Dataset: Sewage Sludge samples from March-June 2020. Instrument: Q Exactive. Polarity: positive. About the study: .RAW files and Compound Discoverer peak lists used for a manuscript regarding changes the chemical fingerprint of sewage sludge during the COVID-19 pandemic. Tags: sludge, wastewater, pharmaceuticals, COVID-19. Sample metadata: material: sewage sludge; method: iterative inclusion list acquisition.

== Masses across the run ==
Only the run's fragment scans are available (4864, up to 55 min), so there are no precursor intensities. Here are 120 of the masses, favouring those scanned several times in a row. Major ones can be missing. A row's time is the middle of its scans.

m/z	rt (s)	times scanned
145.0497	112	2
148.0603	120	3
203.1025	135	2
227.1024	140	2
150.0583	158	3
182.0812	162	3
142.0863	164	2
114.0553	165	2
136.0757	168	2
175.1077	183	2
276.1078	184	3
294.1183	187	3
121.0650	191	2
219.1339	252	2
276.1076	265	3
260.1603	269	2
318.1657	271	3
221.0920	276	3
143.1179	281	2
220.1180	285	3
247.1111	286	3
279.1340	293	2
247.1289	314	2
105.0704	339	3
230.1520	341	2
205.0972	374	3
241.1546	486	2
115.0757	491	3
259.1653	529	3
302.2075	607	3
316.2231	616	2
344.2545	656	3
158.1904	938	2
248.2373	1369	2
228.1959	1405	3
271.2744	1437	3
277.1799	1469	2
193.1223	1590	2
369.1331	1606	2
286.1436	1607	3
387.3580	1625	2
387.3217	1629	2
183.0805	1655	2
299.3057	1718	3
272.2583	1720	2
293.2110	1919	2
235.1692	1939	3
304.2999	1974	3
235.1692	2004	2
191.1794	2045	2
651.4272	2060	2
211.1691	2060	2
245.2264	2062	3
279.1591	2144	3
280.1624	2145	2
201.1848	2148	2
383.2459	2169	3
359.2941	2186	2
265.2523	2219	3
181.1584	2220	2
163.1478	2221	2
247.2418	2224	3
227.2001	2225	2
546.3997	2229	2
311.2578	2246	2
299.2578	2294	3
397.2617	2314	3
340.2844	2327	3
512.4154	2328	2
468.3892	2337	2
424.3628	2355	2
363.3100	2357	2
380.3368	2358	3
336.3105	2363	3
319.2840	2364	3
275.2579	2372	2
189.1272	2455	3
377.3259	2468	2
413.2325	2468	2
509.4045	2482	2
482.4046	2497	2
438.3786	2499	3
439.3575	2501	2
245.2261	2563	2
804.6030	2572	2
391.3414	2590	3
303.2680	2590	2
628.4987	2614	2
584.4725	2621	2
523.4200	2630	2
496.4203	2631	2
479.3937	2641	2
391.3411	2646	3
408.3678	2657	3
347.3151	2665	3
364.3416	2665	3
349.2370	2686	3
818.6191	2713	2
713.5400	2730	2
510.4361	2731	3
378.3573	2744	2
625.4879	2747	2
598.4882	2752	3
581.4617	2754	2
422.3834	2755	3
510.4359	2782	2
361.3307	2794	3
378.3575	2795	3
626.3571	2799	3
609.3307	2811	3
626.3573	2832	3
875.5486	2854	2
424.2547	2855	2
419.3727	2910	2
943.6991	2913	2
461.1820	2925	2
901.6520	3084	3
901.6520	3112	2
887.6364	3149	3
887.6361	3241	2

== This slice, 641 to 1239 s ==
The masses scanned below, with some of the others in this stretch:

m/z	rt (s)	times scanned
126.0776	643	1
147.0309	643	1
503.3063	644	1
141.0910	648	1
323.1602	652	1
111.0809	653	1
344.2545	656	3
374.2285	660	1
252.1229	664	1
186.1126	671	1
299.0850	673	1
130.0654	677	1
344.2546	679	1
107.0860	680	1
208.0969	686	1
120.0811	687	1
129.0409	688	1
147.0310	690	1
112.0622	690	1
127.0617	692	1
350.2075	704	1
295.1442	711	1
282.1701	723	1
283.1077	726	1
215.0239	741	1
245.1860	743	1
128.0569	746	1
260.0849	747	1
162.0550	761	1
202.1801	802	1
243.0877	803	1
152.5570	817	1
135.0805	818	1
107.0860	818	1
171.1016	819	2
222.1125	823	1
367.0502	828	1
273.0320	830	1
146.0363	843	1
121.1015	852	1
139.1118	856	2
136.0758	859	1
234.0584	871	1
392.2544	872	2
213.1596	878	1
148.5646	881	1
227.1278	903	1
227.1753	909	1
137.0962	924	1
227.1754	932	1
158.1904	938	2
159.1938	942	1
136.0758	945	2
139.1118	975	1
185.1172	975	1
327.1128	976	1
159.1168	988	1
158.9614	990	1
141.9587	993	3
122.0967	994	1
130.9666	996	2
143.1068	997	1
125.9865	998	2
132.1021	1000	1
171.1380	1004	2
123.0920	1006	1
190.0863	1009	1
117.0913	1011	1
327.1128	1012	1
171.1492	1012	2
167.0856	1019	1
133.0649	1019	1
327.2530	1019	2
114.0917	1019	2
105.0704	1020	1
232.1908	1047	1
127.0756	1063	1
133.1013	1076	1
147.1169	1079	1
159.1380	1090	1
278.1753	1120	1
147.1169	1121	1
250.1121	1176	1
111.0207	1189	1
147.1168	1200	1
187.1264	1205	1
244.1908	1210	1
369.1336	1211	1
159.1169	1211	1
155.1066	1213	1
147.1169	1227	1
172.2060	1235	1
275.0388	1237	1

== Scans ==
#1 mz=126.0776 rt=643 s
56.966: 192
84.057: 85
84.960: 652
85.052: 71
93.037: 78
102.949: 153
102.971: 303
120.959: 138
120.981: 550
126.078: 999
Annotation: Ion formula probably C4H8N5+. Some main peaks are unassigned, so the spectrum may be mixed.

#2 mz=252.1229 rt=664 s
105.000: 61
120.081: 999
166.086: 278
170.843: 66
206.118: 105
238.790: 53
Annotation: Likely formula C13H17NO4 ([M+H]+, ion C13H18NO4+). Likely class: Carboxylic acids and derivatives.
Annotated peaks:
m/z 120.081 C8H10N+
m/z 206.118 C12H16NO2+

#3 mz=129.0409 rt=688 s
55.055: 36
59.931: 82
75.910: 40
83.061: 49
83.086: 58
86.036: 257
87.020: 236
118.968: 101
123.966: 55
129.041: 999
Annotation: [M+H]+ of C3H4N4O2; a weak lead is Terbuthylazine-TP MT24 (LM1), Nc1nc(O)nc(O)n1 or something close to it. Likely class: Triazines.
Ranked candidates for C3H4N4O2 [M+H]+:
Terbuthylazine-TP MT24 (LM1), Nc1nc(O)nc(O)n1 (0.37)
N=c1nc(O)ncn1O (in silico) (0.03)
none of these (0.60)
Annotated peaks:
m/z 87.020 C2H3N2O2+
m/z 129.041 precursor

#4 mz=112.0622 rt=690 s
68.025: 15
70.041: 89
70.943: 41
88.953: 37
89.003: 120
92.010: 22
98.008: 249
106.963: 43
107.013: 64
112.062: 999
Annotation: Ion formula probably C3H6N5+.

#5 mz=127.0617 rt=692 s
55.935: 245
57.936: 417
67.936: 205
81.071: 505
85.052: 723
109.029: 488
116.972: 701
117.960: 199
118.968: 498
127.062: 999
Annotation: Ion formula probably C4H7N4O+.

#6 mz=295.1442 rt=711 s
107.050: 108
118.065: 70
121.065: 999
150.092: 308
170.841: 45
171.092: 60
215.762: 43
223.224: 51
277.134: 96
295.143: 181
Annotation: Likely formula C18H18N2O2 ([M+H]+, ion C18H19N2O2+).
Ranked candidates for C18H18N2O2 [M+H]+:
O=C(CNCCc1ccc(O)cc1)c1c[nH]c2ccccc12 (in silico) (0.22)
none of these (0.78)
Annotated peaks:
m/z 107.050 C7H7O+
m/z 118.065 C8H8N+
m/z 121.065 C8H9O+
m/z 150.092 C9H12NO+
m/z 171.092 C11H11N2+
m/z 277.134 C18H17N2O+
m/z 295.143 precursor

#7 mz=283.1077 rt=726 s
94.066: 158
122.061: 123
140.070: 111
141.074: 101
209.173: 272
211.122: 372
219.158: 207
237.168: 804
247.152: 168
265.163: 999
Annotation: Small ions: 122.061 C7H8NO+, 94.066 C6H8N+. No confident formula. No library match.

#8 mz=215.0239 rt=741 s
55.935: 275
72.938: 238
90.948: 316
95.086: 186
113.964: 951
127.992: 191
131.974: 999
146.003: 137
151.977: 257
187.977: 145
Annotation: Likely inorganic or metal-containing ion.

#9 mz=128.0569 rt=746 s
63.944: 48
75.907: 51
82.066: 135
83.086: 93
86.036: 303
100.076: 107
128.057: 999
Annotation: Likely formula C3H5N5O ([M+H]+, ion C3H6N5O+).

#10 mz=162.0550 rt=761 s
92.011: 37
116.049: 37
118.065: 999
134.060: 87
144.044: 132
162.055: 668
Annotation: Ion formula C9H8NO2+; adduct and structure open.
Annotated peaks:
m/z 118.065 C8H8N+
m/z 134.060 C8H8NO+
m/z 144.044 C9H6NO+
m/z 162.055 precursor

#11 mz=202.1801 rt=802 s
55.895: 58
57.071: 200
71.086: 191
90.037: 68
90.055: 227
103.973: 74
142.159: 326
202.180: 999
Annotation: Likely formula C11H23NO2 ([M+H]+, ion C11H24NO2+). Likely class: Carboxylic acids and derivatives.
Annotated peaks:
m/z 57.071 C4H9+
m/z 71.086 C5H11+
m/z 90.055 C3H8NO2+
m/z 142.159 C9H20N+
m/z 202.180 precursor

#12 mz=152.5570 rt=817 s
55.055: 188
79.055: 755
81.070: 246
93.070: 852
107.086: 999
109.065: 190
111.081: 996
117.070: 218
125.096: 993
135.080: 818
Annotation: No confident formula. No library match.

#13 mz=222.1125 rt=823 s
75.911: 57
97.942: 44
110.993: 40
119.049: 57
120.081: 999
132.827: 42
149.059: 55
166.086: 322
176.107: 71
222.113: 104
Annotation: [M+H]+ of C12H15NO3; a weak lead is 3-phenyl-2-(propanoylamino)propanoic acid, CCC(=O)NC(Cc1ccccc1)C(=O)O or something close to it. Likely class: Carboxylic acids and derivatives.
Ranked candidates for C12H15NO3 [M+H]+:
3-phenyl-2-(propanoylamino)propanoic acid, CCC(=O)NC(Cc1ccccc1)C(=O)O (0.35)
none of these (0.65)
Annotated peaks:
m/z 119.049 C8H7O+
m/z 120.081 C8H10N+
m/z 149.059 C9H9O2+
m/z 166.086 C9H12NO2+
m/z 176.107 C11H14NO+
m/z 222.113 precursor

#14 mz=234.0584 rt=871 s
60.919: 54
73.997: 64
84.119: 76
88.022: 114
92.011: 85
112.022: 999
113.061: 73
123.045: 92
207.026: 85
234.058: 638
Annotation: Candidate ion formulas, none certain: C12H12NO2S+, score 0.88. The first would be C12H11NO2S as [M+H]+. Under C12H12NO2S+: peaks explained: 123.045 C7H7O2+, 113.061 C6H9O2+, 112.022 C5H6NS+, 88.022 C3H6NS+. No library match.

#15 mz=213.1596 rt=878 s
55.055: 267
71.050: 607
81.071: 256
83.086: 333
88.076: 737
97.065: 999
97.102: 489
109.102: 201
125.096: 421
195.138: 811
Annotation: Ion formula C11H21N2O2+; adduct and structure open.
Annotated peaks:
m/z 55.055 C4H7+
m/z 71.050 C4H7O+
m/z 81.071 C6H9+
m/z 83.086 C6H11+
m/z 88.076 C4H10NO+
m/z 97.065 C6H9O+
m/z 97.102 C7H13+
m/z 109.102 C8H13+
m/z 125.096 C8H13O+

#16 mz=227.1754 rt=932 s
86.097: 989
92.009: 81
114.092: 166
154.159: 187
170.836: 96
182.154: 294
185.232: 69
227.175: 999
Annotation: Likely formula C12H22N2O2 ([M+H]+, ion C12H23N2O2+). Likely class: Carboxylic acids and derivatives.
Ranked candidates for C12H22N2O2 [M+H]+:
Cyclo(L-leucyl-leucyl), CC(C)CC1NC(=O)C(CC(C)C)NC1=O (0.51)
Cyclo-(Leu-Ile), CCC(C)C1N=C(O)C(CC(C)C)N=C1O (0.04)
none of these (0.45)
Annotated peaks:
m/z 86.097 C5H12N+
m/z 114.092 C6H12NO+
m/z 154.159 C10H20N+
m/z 182.154 C11H20NO+
m/z 227.175 precursor

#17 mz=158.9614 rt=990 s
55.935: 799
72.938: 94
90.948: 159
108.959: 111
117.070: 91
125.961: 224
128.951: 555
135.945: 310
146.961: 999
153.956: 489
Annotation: Likely salt cluster ion.

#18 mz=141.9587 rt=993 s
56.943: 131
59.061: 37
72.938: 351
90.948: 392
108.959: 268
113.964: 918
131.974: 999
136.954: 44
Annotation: Likely inorganic or metal-containing ion.

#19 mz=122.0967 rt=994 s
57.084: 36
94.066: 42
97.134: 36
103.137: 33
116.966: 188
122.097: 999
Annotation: Ion formula probably C8H12N+. A better scan would help confirm this.

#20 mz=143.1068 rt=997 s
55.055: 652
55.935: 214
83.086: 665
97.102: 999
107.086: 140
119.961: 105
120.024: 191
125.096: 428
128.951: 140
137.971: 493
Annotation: Tentatively gamma-Octanolactone, CCCCC1CCC(=O)O1 (C8H14O2, [M+H]+). Likely class: Lactones.
Ranked candidates for C8H14O2 [M+H]+:
gamma-Octanolactone, CCCCC1CCC(=O)O1 (0.51)
CCCC1CCCC(=O)O1 (0.17)
none of these (0.32)
Annotated peaks:
m/z 55.055 C4H7+
m/z 83.086 C6H11+
m/z 97.102 C7H13+
m/z 107.086 C8H11+
m/z 125.096 C8H13O+

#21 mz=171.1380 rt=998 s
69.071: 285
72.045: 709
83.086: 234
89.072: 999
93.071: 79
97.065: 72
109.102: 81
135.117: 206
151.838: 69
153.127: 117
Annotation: Likely formula C10H18O2 ([M+H]+, ion C10H19O2+).

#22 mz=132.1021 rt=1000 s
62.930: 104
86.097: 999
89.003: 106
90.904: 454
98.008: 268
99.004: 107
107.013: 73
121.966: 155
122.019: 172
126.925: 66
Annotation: [M+H]+ of C6H13NO2; a weak lead is Leucine, CC(C)CC(N)C(=O)O or something close to it. Some main peaks are unassigned, so the spectrum may be mixed.

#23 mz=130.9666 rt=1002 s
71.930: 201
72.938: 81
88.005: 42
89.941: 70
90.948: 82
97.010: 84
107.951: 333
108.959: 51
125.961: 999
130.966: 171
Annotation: Likely inorganic or metal-containing ion.

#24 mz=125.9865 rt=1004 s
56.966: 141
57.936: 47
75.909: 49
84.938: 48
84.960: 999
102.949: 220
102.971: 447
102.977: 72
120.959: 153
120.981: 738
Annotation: Likely inorganic or metal-containing ion.

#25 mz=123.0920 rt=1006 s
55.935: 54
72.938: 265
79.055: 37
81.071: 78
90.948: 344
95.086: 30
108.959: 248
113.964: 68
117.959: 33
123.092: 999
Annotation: Ion formula probably C7H11N2+. The call may need more than this one scan.

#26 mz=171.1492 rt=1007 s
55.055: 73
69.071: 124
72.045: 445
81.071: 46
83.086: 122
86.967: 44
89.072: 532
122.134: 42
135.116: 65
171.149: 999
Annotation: Tentatively 3-Cyclohexyl-1,1-dimethylurea, CN(C)C(=O)NC1CCCCC1 (C9H18N2O, [M+H]+).
Ranked candidates for C9H18N2O [M+H]+:
3-Cyclohexyl-1,1-dimethylurea, CN(C)C(=O)NC1CCCCC1 (0.60)
none of these (0.40)
Annotated peaks:
m/z 55.055 C4H7+
m/z 69.071 C5H9+
m/z 72.045 C3H6NO+
m/z 81.071 C6H9+
m/z 83.086 C6H11+
m/z 89.072 C3H9N2O+
m/z 171.149 precursor

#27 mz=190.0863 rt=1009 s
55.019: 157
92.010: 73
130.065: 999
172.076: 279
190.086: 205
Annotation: Likely formula C11H11NO2 ([M+H]+, ion C11H12NO2+).
Ranked candidates for C11H11NO2 [M+H]+:
Indole-3-propionic acid, O=C(O)CCc1c[nH]c2ccccc12 (0.44)
none of these (0.56)
Annotated peaks:
m/z 55.019 C3H3O+
m/z 130.065 C9H8N+
m/z 172.076 C11H10NO+
m/z 190.086 precursor

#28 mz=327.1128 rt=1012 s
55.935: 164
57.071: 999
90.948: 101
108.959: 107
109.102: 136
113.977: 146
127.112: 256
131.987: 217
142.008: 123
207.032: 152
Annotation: Small ions: 127.112 C8H15O+, 109.102 C8H13+. No confident formula. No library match.

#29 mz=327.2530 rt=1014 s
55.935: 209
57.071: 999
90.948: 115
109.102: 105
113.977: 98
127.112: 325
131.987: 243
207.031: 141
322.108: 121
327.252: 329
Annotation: Ion formula probably C19H35O4+.
Annotated peaks:
m/z 57.071 C4H9+
m/z 109.102 C8H13+
m/z 127.112 C8H15O+
m/z 327.252 precursor

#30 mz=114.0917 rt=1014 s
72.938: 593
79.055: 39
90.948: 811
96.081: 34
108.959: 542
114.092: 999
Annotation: Ion formula probably C6H12NO+. Some main peaks are unassigned, so the spectrum may be mixed.

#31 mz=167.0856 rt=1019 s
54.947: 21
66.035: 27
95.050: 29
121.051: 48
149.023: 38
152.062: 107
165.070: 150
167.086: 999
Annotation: Tentatively Diphenylmethanol, OC(c1ccccc1)c1ccccc1 (C13H12O, [M+H-H2O]+).

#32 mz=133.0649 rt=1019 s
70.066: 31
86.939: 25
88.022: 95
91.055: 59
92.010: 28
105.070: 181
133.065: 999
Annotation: Losses from the precursor: CO to 105.070, C2H2O to 91.055. Small ions: 105.070 C8H9+, 91.055 C7H7+, 70.066 C4H8N+. No confident formula. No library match.

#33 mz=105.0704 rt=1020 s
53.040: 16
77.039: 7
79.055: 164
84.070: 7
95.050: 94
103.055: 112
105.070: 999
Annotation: Small ions: 103.055 C8H7+, 79.055 C6H7+. No confident formula. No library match.

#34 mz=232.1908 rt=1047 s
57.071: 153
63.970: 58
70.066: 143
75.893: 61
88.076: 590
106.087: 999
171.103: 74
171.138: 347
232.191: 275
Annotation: [M+H]+ of C12H25NO3; a weak lead is N,N-bis(2-hydroxyethyl)octanamide, CCCCCCCC(=O)N(CCO)CCO or something close to it. Likely class: Fatty Acyls.
Ranked candidates for C12H25NO3 [M+H]+:
N,N-bis(2-hydroxyethyl)octanamide, CCCCCCCC(=O)N(CCO)CCO (0.45)
none of these (0.55)
Annotated peaks:
m/z 57.071 C4H9+
m/z 70.066 C4H8N+
m/z 88.076 C4H10NO+
m/z 106.087 C4H12NO2+
m/z 171.138 C10H19O2+
m/z 232.191 precursor

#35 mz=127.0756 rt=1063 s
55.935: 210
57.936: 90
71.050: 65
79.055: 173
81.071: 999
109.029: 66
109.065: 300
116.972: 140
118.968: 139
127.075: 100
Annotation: Likely formula C7H10O2 ([M+H]+, ion C7H11O2+).
Ranked candidates for C7H10O2 [M+H]+:
1-Cyclohexene-1-carboxylic acid, O=C(O)C1=CCCCC1 (0.09)
2,4-dimethyl-2,3-dihydropyran-6-one, CC1=CC(=O)OC(C)C1 (0.04)
none of these (0.87)
Annotated peaks:
m/z 71.050 C4H7O+
m/z 79.055 C6H7+
m/z 81.071 C6H9+
m/z 109.065 C7H9O+
m/z 127.075 precursor

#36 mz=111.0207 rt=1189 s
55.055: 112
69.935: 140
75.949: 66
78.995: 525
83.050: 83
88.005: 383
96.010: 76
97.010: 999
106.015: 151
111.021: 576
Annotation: Losses from the precursor: CH4O to 78.995. No confident formula. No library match.

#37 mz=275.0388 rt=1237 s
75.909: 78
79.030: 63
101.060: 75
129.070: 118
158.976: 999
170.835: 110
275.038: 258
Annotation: Ion formula C16H13Cl2+; adduct and structure open.
Annotated peaks:
m/z 129.070 C10H9+
m/z 158.976 C7H5Cl2+
m/z 275.038 precursor

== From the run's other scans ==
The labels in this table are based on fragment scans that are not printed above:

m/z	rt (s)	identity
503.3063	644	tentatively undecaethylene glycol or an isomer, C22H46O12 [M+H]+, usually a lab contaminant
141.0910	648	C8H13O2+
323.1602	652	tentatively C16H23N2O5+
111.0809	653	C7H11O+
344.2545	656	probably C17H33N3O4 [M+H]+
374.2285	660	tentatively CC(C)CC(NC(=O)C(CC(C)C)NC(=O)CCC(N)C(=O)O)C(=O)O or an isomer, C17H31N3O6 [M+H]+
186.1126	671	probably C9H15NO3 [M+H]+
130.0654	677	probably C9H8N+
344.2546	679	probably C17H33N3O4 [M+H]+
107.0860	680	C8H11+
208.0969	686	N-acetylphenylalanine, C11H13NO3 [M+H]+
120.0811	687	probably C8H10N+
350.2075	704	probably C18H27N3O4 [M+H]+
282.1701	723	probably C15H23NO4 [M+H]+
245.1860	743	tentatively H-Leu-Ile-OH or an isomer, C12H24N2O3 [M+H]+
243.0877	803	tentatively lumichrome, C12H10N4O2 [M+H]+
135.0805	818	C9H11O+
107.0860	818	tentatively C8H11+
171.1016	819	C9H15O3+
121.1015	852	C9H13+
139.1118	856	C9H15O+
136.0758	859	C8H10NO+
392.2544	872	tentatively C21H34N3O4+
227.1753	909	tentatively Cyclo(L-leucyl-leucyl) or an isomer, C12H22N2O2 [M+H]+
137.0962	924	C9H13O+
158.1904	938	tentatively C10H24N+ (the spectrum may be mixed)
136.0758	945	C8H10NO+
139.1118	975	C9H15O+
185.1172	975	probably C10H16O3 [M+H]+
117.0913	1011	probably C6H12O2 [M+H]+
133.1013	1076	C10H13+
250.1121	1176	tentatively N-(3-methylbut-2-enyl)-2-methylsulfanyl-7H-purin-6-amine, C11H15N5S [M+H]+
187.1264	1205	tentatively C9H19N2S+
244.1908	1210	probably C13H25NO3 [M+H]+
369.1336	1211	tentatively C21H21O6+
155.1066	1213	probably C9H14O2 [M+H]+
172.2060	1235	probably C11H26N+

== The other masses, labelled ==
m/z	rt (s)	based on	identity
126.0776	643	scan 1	tentatively C4H8N5+ (the spectrum may be mixed)
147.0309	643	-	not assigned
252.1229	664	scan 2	probably C13H17NO4 [M+H]+
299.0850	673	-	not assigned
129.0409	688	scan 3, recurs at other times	tentatively Terbuthylazine-TP MT24 (LM1) or an isomer, C3H4N4O2 [M+H]+ (perhaps background, or a peak's tail)
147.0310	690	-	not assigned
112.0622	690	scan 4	tentatively C3H6N5+
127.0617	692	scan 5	tentatively C4H7N4O+
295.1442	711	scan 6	probably C18H18N2O2 [M+H]+
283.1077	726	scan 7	not assigned
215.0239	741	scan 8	probably an inorganic or metal-containing ion
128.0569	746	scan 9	probably C3H5N5O [M+H]+
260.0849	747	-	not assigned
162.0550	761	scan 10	C9H8NO2+
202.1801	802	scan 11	probably C11H23NO2 [M+H]+
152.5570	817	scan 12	not assigned
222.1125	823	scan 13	tentatively 3-phenyl-2-(propanoylamino)propanoic acid or an isomer, C12H15NO3 [M+H]+
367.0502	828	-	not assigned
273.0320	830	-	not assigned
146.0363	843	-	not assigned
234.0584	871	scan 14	not assigned
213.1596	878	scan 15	C11H21N2O2+
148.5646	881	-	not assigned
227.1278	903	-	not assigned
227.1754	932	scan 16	probably C12H22N2O2 [M+H]+
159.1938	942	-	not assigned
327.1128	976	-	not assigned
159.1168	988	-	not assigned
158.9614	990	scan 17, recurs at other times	probably a salt cluster ion (perhaps background, or a peak's tail)
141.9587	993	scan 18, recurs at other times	probably an inorganic or metal-containing ion (perhaps background, or a peak's tail)
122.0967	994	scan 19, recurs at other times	tentatively C8H12N+ (perhaps background, or a peak's tail)
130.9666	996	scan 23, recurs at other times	probably an inorganic or metal-containing ion (perhaps background, or a peak's tail)
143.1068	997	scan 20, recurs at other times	tentatively gamma-Octanolactone, C8H14O2 [M+H]+ (perhaps background, or a peak's tail)
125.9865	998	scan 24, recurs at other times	probably an inorganic or metal-containing ion (perhaps background, or a peak's tail)
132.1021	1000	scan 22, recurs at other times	tentatively Leucine or an isomer, C6H13NO2 [M+H]+ (the spectrum may be mixed) (perhaps background, or a peak's tail)
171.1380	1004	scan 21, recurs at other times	probably C10H18O2 [M+H]+ (perhaps background, or a peak's tail)
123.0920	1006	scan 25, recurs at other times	tentatively C7H11N2+ (perhaps background, or a peak's tail)
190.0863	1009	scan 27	probably C11H11NO2 [M+H]+
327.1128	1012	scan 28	not assigned
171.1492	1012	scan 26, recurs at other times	tentatively 3-Cyclohexyl-1,1-dimethylurea, C9H18N2O [M+H]+ (perhaps background, or a peak's tail)
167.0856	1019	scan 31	tentatively Diphenylmethanol, C13H12O [M+H-H2O]+, usually a lab contaminant
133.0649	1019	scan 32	not assigned
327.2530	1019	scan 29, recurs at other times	tentatively C19H35O4+ (perhaps background, or a peak's tail)
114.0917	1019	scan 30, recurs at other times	tentatively C6H12NO+ (the spectrum may be mixed) (perhaps background, or a peak's tail)
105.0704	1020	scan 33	not assigned
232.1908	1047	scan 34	tentatively N,N-bis(2-hydroxyethyl)octanamide or an isomer, C12H25NO3 [M+H]+, usually a lab contaminant
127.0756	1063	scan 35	probably C7H10O2 [M+H]+
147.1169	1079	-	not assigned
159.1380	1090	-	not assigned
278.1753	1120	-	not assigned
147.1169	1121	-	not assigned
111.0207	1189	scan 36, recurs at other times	not assigned (perhaps background, or a peak's tail)
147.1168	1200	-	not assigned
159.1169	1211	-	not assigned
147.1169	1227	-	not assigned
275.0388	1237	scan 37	C16H13Cl2+